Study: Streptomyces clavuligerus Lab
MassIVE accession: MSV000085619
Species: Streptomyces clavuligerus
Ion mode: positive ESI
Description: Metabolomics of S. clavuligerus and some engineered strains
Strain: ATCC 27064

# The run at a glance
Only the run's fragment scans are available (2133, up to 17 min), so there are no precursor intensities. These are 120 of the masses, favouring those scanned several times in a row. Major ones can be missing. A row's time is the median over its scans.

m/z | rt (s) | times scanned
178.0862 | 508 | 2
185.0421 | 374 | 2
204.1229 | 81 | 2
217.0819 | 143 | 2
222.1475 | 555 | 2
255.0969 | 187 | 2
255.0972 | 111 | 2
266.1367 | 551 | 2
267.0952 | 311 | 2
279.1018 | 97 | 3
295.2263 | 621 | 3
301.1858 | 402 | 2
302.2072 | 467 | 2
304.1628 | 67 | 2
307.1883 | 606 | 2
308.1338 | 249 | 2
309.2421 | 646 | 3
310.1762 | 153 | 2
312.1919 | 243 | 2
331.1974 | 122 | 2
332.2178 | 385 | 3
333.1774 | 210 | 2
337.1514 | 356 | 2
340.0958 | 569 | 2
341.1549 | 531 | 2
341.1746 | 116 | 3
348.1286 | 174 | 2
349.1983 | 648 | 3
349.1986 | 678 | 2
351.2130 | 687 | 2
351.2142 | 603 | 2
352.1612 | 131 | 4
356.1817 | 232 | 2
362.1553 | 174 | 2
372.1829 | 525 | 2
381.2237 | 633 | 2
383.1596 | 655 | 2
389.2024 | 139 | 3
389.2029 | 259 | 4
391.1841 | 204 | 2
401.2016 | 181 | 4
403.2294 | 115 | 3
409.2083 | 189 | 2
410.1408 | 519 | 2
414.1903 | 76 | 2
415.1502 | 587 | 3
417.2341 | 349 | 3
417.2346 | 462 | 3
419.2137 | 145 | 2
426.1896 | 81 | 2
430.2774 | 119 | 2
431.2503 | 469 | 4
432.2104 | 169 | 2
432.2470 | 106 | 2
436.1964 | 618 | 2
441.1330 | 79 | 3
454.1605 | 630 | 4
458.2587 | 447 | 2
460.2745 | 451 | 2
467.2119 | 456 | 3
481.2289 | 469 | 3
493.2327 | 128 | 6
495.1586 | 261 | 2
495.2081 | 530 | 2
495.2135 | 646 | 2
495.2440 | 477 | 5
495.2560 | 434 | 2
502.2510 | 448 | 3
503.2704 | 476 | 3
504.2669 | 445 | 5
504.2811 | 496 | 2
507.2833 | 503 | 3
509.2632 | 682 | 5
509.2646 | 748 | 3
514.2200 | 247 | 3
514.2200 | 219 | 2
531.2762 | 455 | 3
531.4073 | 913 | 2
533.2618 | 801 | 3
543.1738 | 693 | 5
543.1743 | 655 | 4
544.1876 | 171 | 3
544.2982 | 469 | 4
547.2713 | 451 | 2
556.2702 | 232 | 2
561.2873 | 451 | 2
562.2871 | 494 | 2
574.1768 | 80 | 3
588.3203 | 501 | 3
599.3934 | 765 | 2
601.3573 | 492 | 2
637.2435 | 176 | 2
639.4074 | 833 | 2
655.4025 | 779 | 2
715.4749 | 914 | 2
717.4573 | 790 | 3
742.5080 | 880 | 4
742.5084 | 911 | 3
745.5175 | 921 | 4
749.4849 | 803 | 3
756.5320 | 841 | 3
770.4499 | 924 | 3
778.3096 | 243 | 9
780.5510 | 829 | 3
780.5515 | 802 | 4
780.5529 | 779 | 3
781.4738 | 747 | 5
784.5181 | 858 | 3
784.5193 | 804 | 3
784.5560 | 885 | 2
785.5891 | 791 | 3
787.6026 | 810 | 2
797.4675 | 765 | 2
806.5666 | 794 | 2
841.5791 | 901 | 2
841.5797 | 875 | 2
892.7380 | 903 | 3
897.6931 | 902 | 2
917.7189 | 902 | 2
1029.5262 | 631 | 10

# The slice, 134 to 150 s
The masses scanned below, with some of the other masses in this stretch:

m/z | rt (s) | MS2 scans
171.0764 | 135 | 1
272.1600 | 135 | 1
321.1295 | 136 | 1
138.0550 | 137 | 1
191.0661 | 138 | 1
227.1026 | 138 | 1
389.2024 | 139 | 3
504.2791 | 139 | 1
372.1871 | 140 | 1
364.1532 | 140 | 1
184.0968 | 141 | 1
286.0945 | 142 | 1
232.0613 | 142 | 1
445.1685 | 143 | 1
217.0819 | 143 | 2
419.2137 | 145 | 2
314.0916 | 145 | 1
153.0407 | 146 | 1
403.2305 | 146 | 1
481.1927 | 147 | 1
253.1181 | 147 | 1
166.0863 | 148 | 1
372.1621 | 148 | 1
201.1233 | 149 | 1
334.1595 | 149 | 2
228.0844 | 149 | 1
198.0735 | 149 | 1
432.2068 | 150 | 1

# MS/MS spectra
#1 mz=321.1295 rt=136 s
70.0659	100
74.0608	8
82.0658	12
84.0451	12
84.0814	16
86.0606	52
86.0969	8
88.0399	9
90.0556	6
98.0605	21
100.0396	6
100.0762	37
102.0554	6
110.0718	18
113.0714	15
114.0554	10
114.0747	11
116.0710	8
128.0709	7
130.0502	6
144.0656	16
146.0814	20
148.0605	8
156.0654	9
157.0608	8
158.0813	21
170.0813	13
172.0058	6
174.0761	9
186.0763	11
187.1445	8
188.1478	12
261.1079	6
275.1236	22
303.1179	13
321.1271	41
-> C12H21N2O8+; most likely C12H20N2O8 as [M+H]+. No structure assigned. Likely class: Carboxylic acids and derivatives.
Assigned peaks:
- 70.0659 C4H8N+
- 74.0608 C3H8NO+
- 82.0658 C5H8N+
- 84.0451 C4H6NO+
- 84.0814 C5H10N+
- 86.0606 C4H8NO+
- 86.0969 C5H12N+
- 88.0399 C3H6NO2+
- 90.0556 C3H8NO2+
- 98.0605 C5H8NO+
- 100.0396 C4H6NO2+
- 100.0762 C5H10NO+
- 102.0554 C4H8NO2+
- 113.0714 C5H9N2O+
- 114.0554 C5H8NO2+
- 116.0710 C5H10NO2+
- 128.0709 C6H10NO2+ (loss of C6H11NO6)
- 130.0502 C5H8NO3+ (loss of C7H13NO5)
- 144.0656 C6H10NO3+ (loss of C6H11NO5)
- 146.0814 C6H12NO3+ (loss of C6H9NO5)
- 148.0605 C5H10NO4+ (loss of C7H11NO4)
- 156.0654 C7H10NO3+ (loss of C5H11NO5)
- 157.0608 C6H9N2O3+ (loss of C6H12O5)
- 158.0813 C7H12NO3+ (loss of C5H9NO5)
- 170.0813 C8H12NO3+ (loss of C4H9NO5)
- 174.0761 C7H12NO4+ (loss of C5H9NO4)
- 186.0763 C8H12NO4+ (loss of C4H9NO4)
- 187.1445 C9H19N2O2+ (loss of C3H2O6)
- 261.1079 C10H17N2O6+ (loss of C2H4O2)
- 275.1236 C11H19N2O6+ (loss of CH2O2)
- 321.1271 C12H21N2O8+ (precursor)

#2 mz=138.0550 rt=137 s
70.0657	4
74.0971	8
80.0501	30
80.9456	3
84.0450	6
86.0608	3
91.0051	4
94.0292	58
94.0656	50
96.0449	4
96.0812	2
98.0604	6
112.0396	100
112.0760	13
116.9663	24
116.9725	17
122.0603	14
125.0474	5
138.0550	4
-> Ion formula C7H8NO2+; adduct and structure open.
Assigned peaks:
- 80.0501 C5H6N+ (loss of C2H2O2)
- 84.0450 C4H6NO+ (loss of C3H2O)
- 94.0292 C5H4NO+ (loss of C2H4O)
- 94.0656 C6H8N+ (loss of CO2)
- 112.0396 C5H6NO2+ (loss of C2H2)
- 138.0550 C7H8NO2+ (precursor)

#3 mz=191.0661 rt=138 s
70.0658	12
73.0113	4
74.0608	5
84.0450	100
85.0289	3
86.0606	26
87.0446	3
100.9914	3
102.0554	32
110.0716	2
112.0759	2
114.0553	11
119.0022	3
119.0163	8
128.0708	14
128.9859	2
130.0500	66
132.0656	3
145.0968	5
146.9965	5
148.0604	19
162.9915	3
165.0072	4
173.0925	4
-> C6H11N2O5+; most likely C6H10N2O5 as [M+H]+. No structure assigned.
Assigned peaks:
- 70.0658 C4H8N+ (loss of C2H3NO5)
- 74.0608 C3H8NO+ (loss of C3H3NO4)
- 84.0450 C4H6NO+ (loss of C2H5NO4)
- 86.0606 C4H8NO+ (loss of C2H3NO4)
- 102.0554 C4H8NO2+ (loss of C2H3NO3)
- 114.0553 C5H8NO2+ (loss of CH3NO3)
- 130.0500 C5H8NO3+ (loss of CH3NO2)
- 148.0604 C5H10NO4+ (loss of HNCO)
Ranked candidates for C6H10N2O5 [M+H]+:
- N-carbamyl-glutamine, NC(=O)NC(CCC(=O)O)C(=O)O 0.43
- 2-amino-5-carbamoyloxy-5-oxopentanoic acid, NC(=O)OC(=O)CCC(N)C(=O)O 0.04
- none of these 0.53

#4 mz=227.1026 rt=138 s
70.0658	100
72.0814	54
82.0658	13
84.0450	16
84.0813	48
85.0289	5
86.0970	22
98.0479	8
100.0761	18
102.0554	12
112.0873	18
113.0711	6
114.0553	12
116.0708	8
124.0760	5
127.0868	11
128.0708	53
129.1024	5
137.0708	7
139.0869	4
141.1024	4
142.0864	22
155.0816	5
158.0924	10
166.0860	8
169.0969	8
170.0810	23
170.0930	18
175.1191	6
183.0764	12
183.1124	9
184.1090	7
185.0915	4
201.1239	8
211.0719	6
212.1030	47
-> Ion formula C10H15N2O4+; adduct and structure open. Likely class: Carboxylic acids and derivatives.
Assigned peaks:
- 70.0658 C4H8N+ (loss of C6H7NO4)
- 72.0814 C4H10N+ (loss of C6H5NO4)
- 82.0658 C5H8N+ (loss of C5H7NO4)
- 84.0450 C4H6NO+ (loss of C6H9NO3)
- 84.0813 C5H10N+ (loss of C5H5NO4)
- 85.0289 C4H5O2+ (loss of C6H10N2O2)
- 86.0970 C5H12N+ (loss of C5H3NO4)
- 100.0761 C5H10NO+ (loss of C5H5NO3)
- 102.0554 C4H8NO2+ (loss of C6H7NO2)
- 113.0711 C5H9N2O+ (loss of C5H6O3)
- 114.0553 C5H8NO2+ (loss of C5H7NO2)
- 116.0708 C5H10NO2+ (loss of C5H5NO2)
- 124.0760 C7H10NO+ (loss of C3H5NO3)
- 127.0868 C6H11N2O+ (loss of C4H4O3)
- 128.0708 C6H10NO2+ (loss of C4H5NO2)
- 129.1024 C6H13N2O+ (loss of C4H2O3)
- 137.0708 C7H9N2O+ (loss of C3H6O3)
- 141.1024 C7H13N2O+ (loss of C3H2O3)
- 142.0864 C7H12NO2+ (loss of C3H3NO2)
- 155.0816 C7H11N2O2+ (loss of C3H4O2)
- 166.0860 C9H12NO2+ (loss of CH3NO2)
- 169.0969 C8H13N2O2+ (loss of C2H2O2)
- 170.0810 C8H12NO3+ (loss of C2H3NO)
- 183.0764 C8H11N2O3+ (loss of C2H4O)
- 183.1124 C9H15N2O2+ (loss of CO2)
- 185.0915 C8H13N2O3+ (loss of C2H2O)
- 211.0719 C9H11N2O4+ (loss of CH4)

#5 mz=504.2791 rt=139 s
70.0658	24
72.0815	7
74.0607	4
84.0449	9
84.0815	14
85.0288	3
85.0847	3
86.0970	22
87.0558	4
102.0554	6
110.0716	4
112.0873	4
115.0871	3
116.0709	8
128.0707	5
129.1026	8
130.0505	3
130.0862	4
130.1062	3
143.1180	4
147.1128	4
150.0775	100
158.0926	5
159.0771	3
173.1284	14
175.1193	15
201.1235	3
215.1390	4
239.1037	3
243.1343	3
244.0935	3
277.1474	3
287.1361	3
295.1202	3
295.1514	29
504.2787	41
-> Formula only (level 4): ion C26H36F2N5O3+; adduct uncertain.
Assigned peaks:
- 70.0658 C4H8N+
- 72.0815 C4H10N+
- 74.0607 C3H8NO+
- 84.0449 C4H6NO+
- 84.0815 C5H10N+
- 86.0970 C5H12N+
- 87.0558 C3H7N2O+
- 102.0554 C4H8NO2+
- 110.0716 C5H8N3+
- 116.0709 C5H10NO2+
- 128.0707 C6H10NO2+
- 129.1026 C6H13N2O+
- 130.0862 C6H12NO2+
- 143.1180 C7H15N2O+
- 147.1128 C6H15N2O2+
- 150.0775 C6H8N5+
- 158.0926 C6H12N3O2+
- 173.1284 C8H17N2O2+
- 175.1193 C6H15N4O2+
- 215.1390 C10H19N2O3+
- 295.1514 C17H21F2O2+
- 504.2787 C26H36F2N5O3+ (precursor)

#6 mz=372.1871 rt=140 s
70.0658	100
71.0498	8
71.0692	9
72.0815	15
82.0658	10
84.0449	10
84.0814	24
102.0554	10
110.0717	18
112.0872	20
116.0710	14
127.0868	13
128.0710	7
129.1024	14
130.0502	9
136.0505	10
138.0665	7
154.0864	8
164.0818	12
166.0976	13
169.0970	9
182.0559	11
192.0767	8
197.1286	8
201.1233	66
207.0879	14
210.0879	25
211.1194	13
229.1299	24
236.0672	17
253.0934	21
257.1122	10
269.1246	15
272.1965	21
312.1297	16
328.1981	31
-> Losses from the precursor: CO2 to 328.1981. By mass alone: 169.0970 C8H13N2O2+, 166.0976 C8H12N3O+, 164.0818 C8H10N3O+, 154.0864 C8H12NO2+, 138.0665 C6H8N3O+, 136.0505 C6H6N3O+, 130.0502 C5H8NO3+, 129.1024 C6H13N2O+, 128.0710 C6H10NO2+, 127.0868 C6H11N2O+, 116.0710 C5H10NO2+, 112.0872 C5H10N3+, 110.0717 C5H8N3+, 102.0554 C4H8NO2+, 84.0814 C5H10N+, 84.0449 C4H6NO+, 82.0658 C5H8N+, 71.0498 C4H7O+. Commonly read as 110.0717 (histidine immonium), 84.0814 (lysine or pipecolate immonium), though other structures fit.

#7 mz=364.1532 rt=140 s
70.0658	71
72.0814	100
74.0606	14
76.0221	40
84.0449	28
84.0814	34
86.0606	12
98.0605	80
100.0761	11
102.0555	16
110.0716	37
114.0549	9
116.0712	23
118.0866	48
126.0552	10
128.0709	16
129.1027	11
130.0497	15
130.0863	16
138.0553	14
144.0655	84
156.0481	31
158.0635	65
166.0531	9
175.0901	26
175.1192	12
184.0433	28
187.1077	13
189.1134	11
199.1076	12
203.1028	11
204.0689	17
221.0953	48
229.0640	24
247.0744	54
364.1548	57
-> Tentatively Acv tripeptide, CC(C)C(NC(=O)C(CS)NC(=O)CCCC(N)C(=O)O)C(=O)O or a related isomer (C14H25N3O6S, [M+H]+). Likely class: Carboxylic acids and derivatives.
Assigned peaks:
- 70.0658 C4H8N+
- 72.0814 C4H10N+
- 74.0606 C3H8NO+
- 76.0221 C2H6NS+
- 84.0449 C4H6NO+
- 84.0814 C5H10N+
- 86.0606 C4H8NO+
- 98.0605 C5H8NO+
- 100.0761 C5H10NO+
- 102.0555 C4H8NO2+
- 110.0716 C5H8N3+
- 114.0549 C5H8NO2+
- 116.0712 C5H10NO2+
- 118.0866 C5H12NO2+
- 126.0552 C6H8NO2+
- 128.0709 C6H10NO2+
- 129.1027 C6H13N2O+
- 130.0497 C5H8NO3+
- 130.0863 C6H12NO2+
- 138.0553 C7H8NO2+
- 144.0655 C6H10NO3+
- 156.0481 C7H10NOS+
- 158.0635 C7H12NOS+
- 166.0531 C5H12NO3S+ (loss of C9H14N2O3)
- 175.0901 C7H15N2OS+ (loss of C7H11NO5)
- 184.0433 C8H10NO2S+ (loss of C6H16N2O4)
- 187.1077 C8H15N2O3+ (loss of C6H11NO3S)
- 189.1134 C9H17O4+ (loss of C5H9N3O2S)
- 199.1076 C9H15N2O3+ (loss of C5H11NO3S)
- 203.1028 C8H15N2O4+ (loss of C6H11NO2S)
- 204.0689 C8H14NO3S+ (loss of C6H12N2O3)
- 221.0953 C8H17N2O3S+ (loss of C6H9NO3)
- 229.0640 C9H13N2O3S+ (loss of C5H13NO3)
- 247.0744 C9H15N2O4S+ (loss of C5H11NO2)
- 364.1548 C14H26N3O6S+ (precursor)

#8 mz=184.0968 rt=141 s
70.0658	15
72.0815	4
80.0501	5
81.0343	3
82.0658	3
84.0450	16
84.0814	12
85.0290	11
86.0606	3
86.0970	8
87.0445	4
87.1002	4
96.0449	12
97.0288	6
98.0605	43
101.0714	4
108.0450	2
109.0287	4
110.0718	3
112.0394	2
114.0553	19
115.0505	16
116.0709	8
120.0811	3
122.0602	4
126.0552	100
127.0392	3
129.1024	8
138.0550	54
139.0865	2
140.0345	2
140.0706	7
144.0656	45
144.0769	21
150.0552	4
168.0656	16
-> Ion formula C9H14NO3+; adduct and structure open.
Assigned peaks:
- 70.0658 C4H8N+ (loss of C5H6O3)
- 72.0815 C4H10N+ (loss of C5H4O3)
- 80.0501 C5H6N+ (loss of C4H8O3)
- 84.0450 C4H6NO+ (loss of C5H8O2)
- 84.0814 C5H10N+ (loss of C4H4O3)
- 85.0290 C4H5O2+ (loss of C5H9NO)
- 86.0970 C5H12N+ (loss of C4H2O3)
- 87.0445 C4H7O2+ (loss of C5H7NO)
- 96.0449 C5H6NO+ (loss of C4H8O2)
- 97.0288 C5H5O2+ (loss of C4H9NO)
- 98.0605 C5H8NO+ (loss of C4H6O2)
- 109.0287 C6H5O2+ (loss of C3H9NO)
- 114.0553 C5H8NO2+ (loss of C4H6O)
- 116.0709 C5H10NO2+ (loss of C4H4O)
- 122.0602 C7H8NO+ (loss of C2H6O2)
- 126.0552 C6H8NO2+ (loss of C3H6O)
- 138.0550 C7H8NO2+ (loss of C2H6O)
- 140.0706 C7H10NO2+ (loss of C2H4O)
- 144.0656 C6H10NO3+ (loss of C3H4)
- 168.0656 C8H10NO3+ (loss of CH4)

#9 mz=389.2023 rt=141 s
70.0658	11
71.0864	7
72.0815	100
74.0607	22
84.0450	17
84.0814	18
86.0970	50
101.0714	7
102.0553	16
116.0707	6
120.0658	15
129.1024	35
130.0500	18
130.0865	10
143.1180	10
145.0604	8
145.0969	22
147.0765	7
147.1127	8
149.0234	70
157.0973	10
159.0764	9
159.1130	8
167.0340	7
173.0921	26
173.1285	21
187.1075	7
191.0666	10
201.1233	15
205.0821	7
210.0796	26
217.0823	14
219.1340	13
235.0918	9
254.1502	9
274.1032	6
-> By mass alone: 173.1285 C8H17N2O2+, 173.0921 C7H13N2O3+, 159.1130 C7H15N2O2+, 159.0764 C6H11N2O3+, 157.0973 C7H13N2O2+, 147.1127 C6H15N2O2+, 147.0765 C5H11N2O3+, 143.1180 C7H15N2O+, 130.0865 C6H12NO2+, 130.0500 C5H8NO3+, 129.1024 C6H13N2O+, 120.0658 C4H10NO3+, 116.0707 C5H10NO2+, 102.0553 C4H8NO2+, 101.0714 C4H9N2O+, 86.0970 C5H12N+, 84.0814 C5H10N+, 84.0450 C4H6NO+, 74.0607 C3H8NO+. Commonly read as 86.0970 (leucine or isoleucine immonium), 84.0814 (lysine or pipecolate immonium), 84.0450 (glutamate or glutamine fragment), though other structures fit.

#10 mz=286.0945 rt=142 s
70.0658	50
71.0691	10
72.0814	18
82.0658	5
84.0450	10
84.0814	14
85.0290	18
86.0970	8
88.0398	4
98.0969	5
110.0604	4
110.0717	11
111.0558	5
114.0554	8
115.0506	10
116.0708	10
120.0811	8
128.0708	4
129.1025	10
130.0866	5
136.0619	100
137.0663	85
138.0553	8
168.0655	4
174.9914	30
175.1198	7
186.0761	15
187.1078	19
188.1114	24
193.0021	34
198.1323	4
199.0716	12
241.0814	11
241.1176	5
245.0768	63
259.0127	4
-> Ion formula probably C10H13FN5O4+. This spectrum alone may not be enough to confirm it.
Assigned peaks:
- 70.0658 C4H8N+
- 72.0814 C4H10N+
- 82.0658 C5H8N+
- 84.0450 C4H6NO+
- 84.0814 C5H10N+
- 85.0290 C4H5O2+
- 88.0398 C3H6NO2+ (loss of C7H7FN4O2)
- 98.0969 C6H12N+ (loss of C4HFN4O4)
- 110.0604 C6H8NO+ (loss of C4H5FN4O3)
- 114.0554 C5H8NO2+ (loss of C5H5FN4O2)
- 115.0506 C4H7N2O2+ (loss of C6H6FN3O2)
- 116.0708 C5H10NO2+ (loss of C5H3FN4O2)
- 120.0811 C8H10N+ (loss of C2H3FN4O4)
- 128.0708 C6H10NO2+ (loss of C4H3FN4O2)
- 130.0866 C6H12NO2+ (loss of C4HFN4O2)
- 136.0619 C5H6N5+ (loss of C5H7FO4)
- 138.0553 C7H8NO2+ (loss of C3H5FN4O2)
- 168.0655 C8H10NO3+ (loss of C2H3FN4O)
- 186.0761 C8H12NO4+ (loss of C2HFN4)
- 199.0716 C8H11N2O4+ (loss of C2H2FN3)
- 241.0814 C8H11N5O4+•
Ranked candidates for C10H12FN5O4 [M+H]+:
- Nc1ncnc2c1ncn2C1OC(F)(CO)C(O)C1O 0.05
- Nc1ncnc2c1ncn2C1OC(COF)C(O)C1O 0.04
- Nc1ncnc2c1ncn2C1OC(CO)C(OF)C1O 0.03
- Nc1ncnc2c1ncn2C1OC(C(O)F)C(O)C1O 0.03
- none of these 0.85

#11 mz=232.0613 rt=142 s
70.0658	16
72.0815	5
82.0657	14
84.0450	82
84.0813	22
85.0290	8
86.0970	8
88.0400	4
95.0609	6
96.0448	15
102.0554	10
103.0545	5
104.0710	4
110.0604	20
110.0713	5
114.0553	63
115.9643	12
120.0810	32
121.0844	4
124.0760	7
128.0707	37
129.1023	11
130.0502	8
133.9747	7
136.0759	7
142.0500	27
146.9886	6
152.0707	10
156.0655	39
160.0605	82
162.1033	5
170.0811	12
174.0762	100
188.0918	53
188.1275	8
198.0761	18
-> By mass alone: 170.0811 C8H12NO3+, 156.0655 C7H10NO3+, 152.0707 C8H10NO2+, 110.0604 C6H8NO+, 96.0448 C5H6NO+, 95.0609 C5H7N2+, 85.0290 C4H5O2+, 84.0450 C4H6NO+. Commonly read as 84.0450 (glutamate or glutamine fragment), though other structures fit. Tentative formulas, best first: C7H15NNaO4S+ 0.11.

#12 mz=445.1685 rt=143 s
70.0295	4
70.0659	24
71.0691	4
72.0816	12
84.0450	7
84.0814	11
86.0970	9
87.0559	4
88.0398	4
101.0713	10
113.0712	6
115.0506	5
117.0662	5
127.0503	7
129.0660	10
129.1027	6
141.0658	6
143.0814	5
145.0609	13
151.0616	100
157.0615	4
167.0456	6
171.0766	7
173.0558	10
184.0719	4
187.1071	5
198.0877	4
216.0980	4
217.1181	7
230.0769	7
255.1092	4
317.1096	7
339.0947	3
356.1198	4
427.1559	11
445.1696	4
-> By mass alone: 173.0558 C6H9N2O4+, 171.0766 C7H11N2O3+, 151.0616 C6H7N4O+, 145.0609 C5H9N2O3+, 143.0814 C6H11N2O2+, 141.0658 C6H9N2O2+, 129.1027 C6H13N2O+, 129.0660 C5H9N2O2+, 127.0503 C5H7N2O2+, 117.0662 C4H9N2O2+, 113.0712 C5H9N2O+, 101.0713 C4H9N2O+, 86.0970 C5H12N+, 84.0814 C5H10N+, 84.0450 C4H6NO+.

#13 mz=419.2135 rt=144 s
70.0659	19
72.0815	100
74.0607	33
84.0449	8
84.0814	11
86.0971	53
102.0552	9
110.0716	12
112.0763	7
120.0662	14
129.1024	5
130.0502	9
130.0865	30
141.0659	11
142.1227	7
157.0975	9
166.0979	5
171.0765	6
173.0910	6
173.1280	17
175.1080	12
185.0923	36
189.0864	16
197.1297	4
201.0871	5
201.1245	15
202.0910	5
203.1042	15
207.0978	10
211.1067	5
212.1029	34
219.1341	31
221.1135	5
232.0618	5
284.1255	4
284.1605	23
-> Ion formula probably C17H31N4O8+.
Assigned peaks:
- 70.0659 C4H8N+
- 72.0815 C4H10N+
- 74.0607 C3H8NO+
- 84.0449 C4H6NO+
- 84.0814 C5H10N+
- 86.0971 C5H12N+
- 102.0552 C4H8NO2+
- 110.0716 C5H8N3+
- 112.0763 C6H10NO+
- 120.0662 C4H10NO3+
- 129.1024 C6H13N2O+
- 130.0502 C5H8NO3+
- 130.0865 C6H12NO2+
- 141.0659 C6H9N2O2+
- 142.1227 C8H16NO+
- 157.0975 C7H13N2O2+
- 166.0979 C8H12N3O+
- 171.0765 C7H11N2O3+
- 173.1280 C8H17N2O2+
- 175.1080 C7H15N2O3+
- 185.0923 C8H13N2O3+
- 189.0864 C7H13N2O4+
- 197.1297 C10H17N2O2+
- 201.0871 C8H13N2O4+
- 201.1245 C9H17N2O3+
- 207.0978 C7H15N2O5+
- 212.1029 C9H14N3O3+
- 219.1341 C9H19N2O4+
- 221.1135 C8H17N2O5+ (loss of C9H14N2O3)
- 284.1255 C12H18N3O5+ (loss of C5H13NO3)
- 284.1605 C13H22N3O4+ (loss of C4H9NO4)

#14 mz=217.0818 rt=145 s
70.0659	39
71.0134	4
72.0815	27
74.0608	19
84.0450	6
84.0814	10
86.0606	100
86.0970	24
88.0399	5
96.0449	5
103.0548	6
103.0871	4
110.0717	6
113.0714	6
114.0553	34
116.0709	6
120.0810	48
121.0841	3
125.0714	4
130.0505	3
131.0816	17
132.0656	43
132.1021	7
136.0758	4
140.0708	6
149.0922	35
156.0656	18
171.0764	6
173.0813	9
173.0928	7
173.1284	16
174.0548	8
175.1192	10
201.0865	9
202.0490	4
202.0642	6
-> C8H13N2O5+; most likely C8H12N2O5 as [M+H]+. No structure assigned.
Assigned peaks:
- 70.0659 C4H8N+ (loss of C4H5NO5)
- 71.0134 C3H3O2+ (loss of C5H10N2O3)
- 72.0815 C4H10N+ (loss of C4H3NO5)
- 74.0608 C3H8NO+ (loss of C5H5NO4)
- 84.0450 C4H6NO+ (loss of C4H7NO4)
- 84.0814 C5H10N+ (loss of C3H3NO5)
- 86.0606 C4H8NO+ (loss of C4H5NO4)
- 86.0970 C5H12N+ (loss of C3HNO5)
- 88.0399 C3H6NO2+ (loss of C5H7NO3)
- 96.0449 C5H6NO+ (loss of C3H7NO4)
- 113.0714 C5H9N2O+ (loss of C3H4O4)
- 114.0553 C5H8NO2+ (loss of C3H5NO3)
- 116.0709 C5H10NO2+ (loss of C3H3NO3)
- 125.0714 C6H9N2O+ (loss of C2H4O4)
- 131.0816 C5H11N2O2+ (loss of C3H2O3)
- 132.0656 C5H10NO3+ (loss of C3H3NO2)
- 140.0708 C7H10NO2+ (loss of CH3NO3)
- 156.0656 C7H10NO3+ (loss of CH3NO2)
- 171.0764 C7H11N2O3+ (loss of CH2O2)
- 173.0928 C7H13N2O3+ (loss of CO2)
Ranked candidates:
- CNC(CC1CC(C(=O)O)=NO1)C(=O)O as [M+H]+ (in silico) 0.08
- Clavulanic acid, O=C(O)C1C(=CCO)OC2CC(=O)N21 as [M+NH4]+ 0.06
- none of these 0.86

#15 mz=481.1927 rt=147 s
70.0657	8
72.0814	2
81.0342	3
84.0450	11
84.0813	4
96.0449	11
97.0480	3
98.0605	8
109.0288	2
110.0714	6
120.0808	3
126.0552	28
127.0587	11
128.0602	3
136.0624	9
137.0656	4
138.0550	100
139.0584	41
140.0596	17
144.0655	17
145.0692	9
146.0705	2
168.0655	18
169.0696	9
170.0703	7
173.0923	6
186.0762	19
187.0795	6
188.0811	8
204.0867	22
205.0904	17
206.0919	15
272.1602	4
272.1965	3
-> Ion formula probably C19H31N2O12+. What was isolated is the M+2 isotope of that ion.

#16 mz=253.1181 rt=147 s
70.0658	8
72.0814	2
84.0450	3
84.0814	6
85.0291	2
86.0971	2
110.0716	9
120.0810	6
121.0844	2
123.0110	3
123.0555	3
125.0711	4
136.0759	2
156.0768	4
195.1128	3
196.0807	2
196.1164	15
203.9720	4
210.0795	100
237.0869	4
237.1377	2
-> Ion formula probably C12H17N2O4+. This spectrum alone may not be enough to confirm it. Some main peaks are unassigned, so the spectrum may be mixed.

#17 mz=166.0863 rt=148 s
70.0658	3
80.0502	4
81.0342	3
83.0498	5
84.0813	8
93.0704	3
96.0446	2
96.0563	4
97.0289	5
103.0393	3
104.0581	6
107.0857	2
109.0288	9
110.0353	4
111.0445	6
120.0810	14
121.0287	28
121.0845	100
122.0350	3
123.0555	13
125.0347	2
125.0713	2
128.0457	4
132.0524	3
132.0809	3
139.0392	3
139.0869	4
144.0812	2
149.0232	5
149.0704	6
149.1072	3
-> Ion formula C9H12NO2+; adduct and structure open. Some main peaks are unassigned, so the spectrum may be mixed.

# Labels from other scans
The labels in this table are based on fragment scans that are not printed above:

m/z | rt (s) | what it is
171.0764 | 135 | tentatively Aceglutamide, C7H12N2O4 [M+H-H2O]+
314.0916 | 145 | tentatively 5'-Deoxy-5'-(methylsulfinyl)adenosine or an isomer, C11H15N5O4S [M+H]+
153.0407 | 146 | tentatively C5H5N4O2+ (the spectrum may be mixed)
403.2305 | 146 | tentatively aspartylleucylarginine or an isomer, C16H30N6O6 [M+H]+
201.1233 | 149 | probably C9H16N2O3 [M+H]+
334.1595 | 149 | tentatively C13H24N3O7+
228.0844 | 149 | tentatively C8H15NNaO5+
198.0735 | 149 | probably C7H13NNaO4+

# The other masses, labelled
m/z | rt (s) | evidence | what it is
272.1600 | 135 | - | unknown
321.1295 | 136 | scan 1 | probably C12H20N2O8 [M+H]+
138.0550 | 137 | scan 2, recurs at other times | C7H8NO2+ (perhaps background, or a peak's tail)
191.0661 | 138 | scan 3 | probably C6H10N2O5 [M+H]+
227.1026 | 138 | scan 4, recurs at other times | C10H15N2O4+ (perhaps background, or a peak's tail)
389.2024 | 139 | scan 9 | unknown
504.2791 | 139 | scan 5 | C26H36F2N5O3+
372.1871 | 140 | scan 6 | unknown
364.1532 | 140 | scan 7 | tentatively Acv tripeptide or an isomer, C14H25N3O6S [M+H]+
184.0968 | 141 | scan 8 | C9H14NO3+
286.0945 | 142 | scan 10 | tentatively C10H13FN5O4+
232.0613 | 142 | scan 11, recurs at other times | unknown (perhaps background, or a peak's tail)
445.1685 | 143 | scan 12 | unknown
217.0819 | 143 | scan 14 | probably C8H12N2O5 [M+H]+
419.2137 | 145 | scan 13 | tentatively C17H31N4O8+
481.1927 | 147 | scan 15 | perhaps an isotope peak of C19H31N2O12+
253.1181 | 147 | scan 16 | tentatively C12H17N2O4+ (the spectrum may be mixed)
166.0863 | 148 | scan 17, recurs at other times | probably C9H12NO2+ (the spectrum may be mixed) (perhaps background, or a peak's tail)
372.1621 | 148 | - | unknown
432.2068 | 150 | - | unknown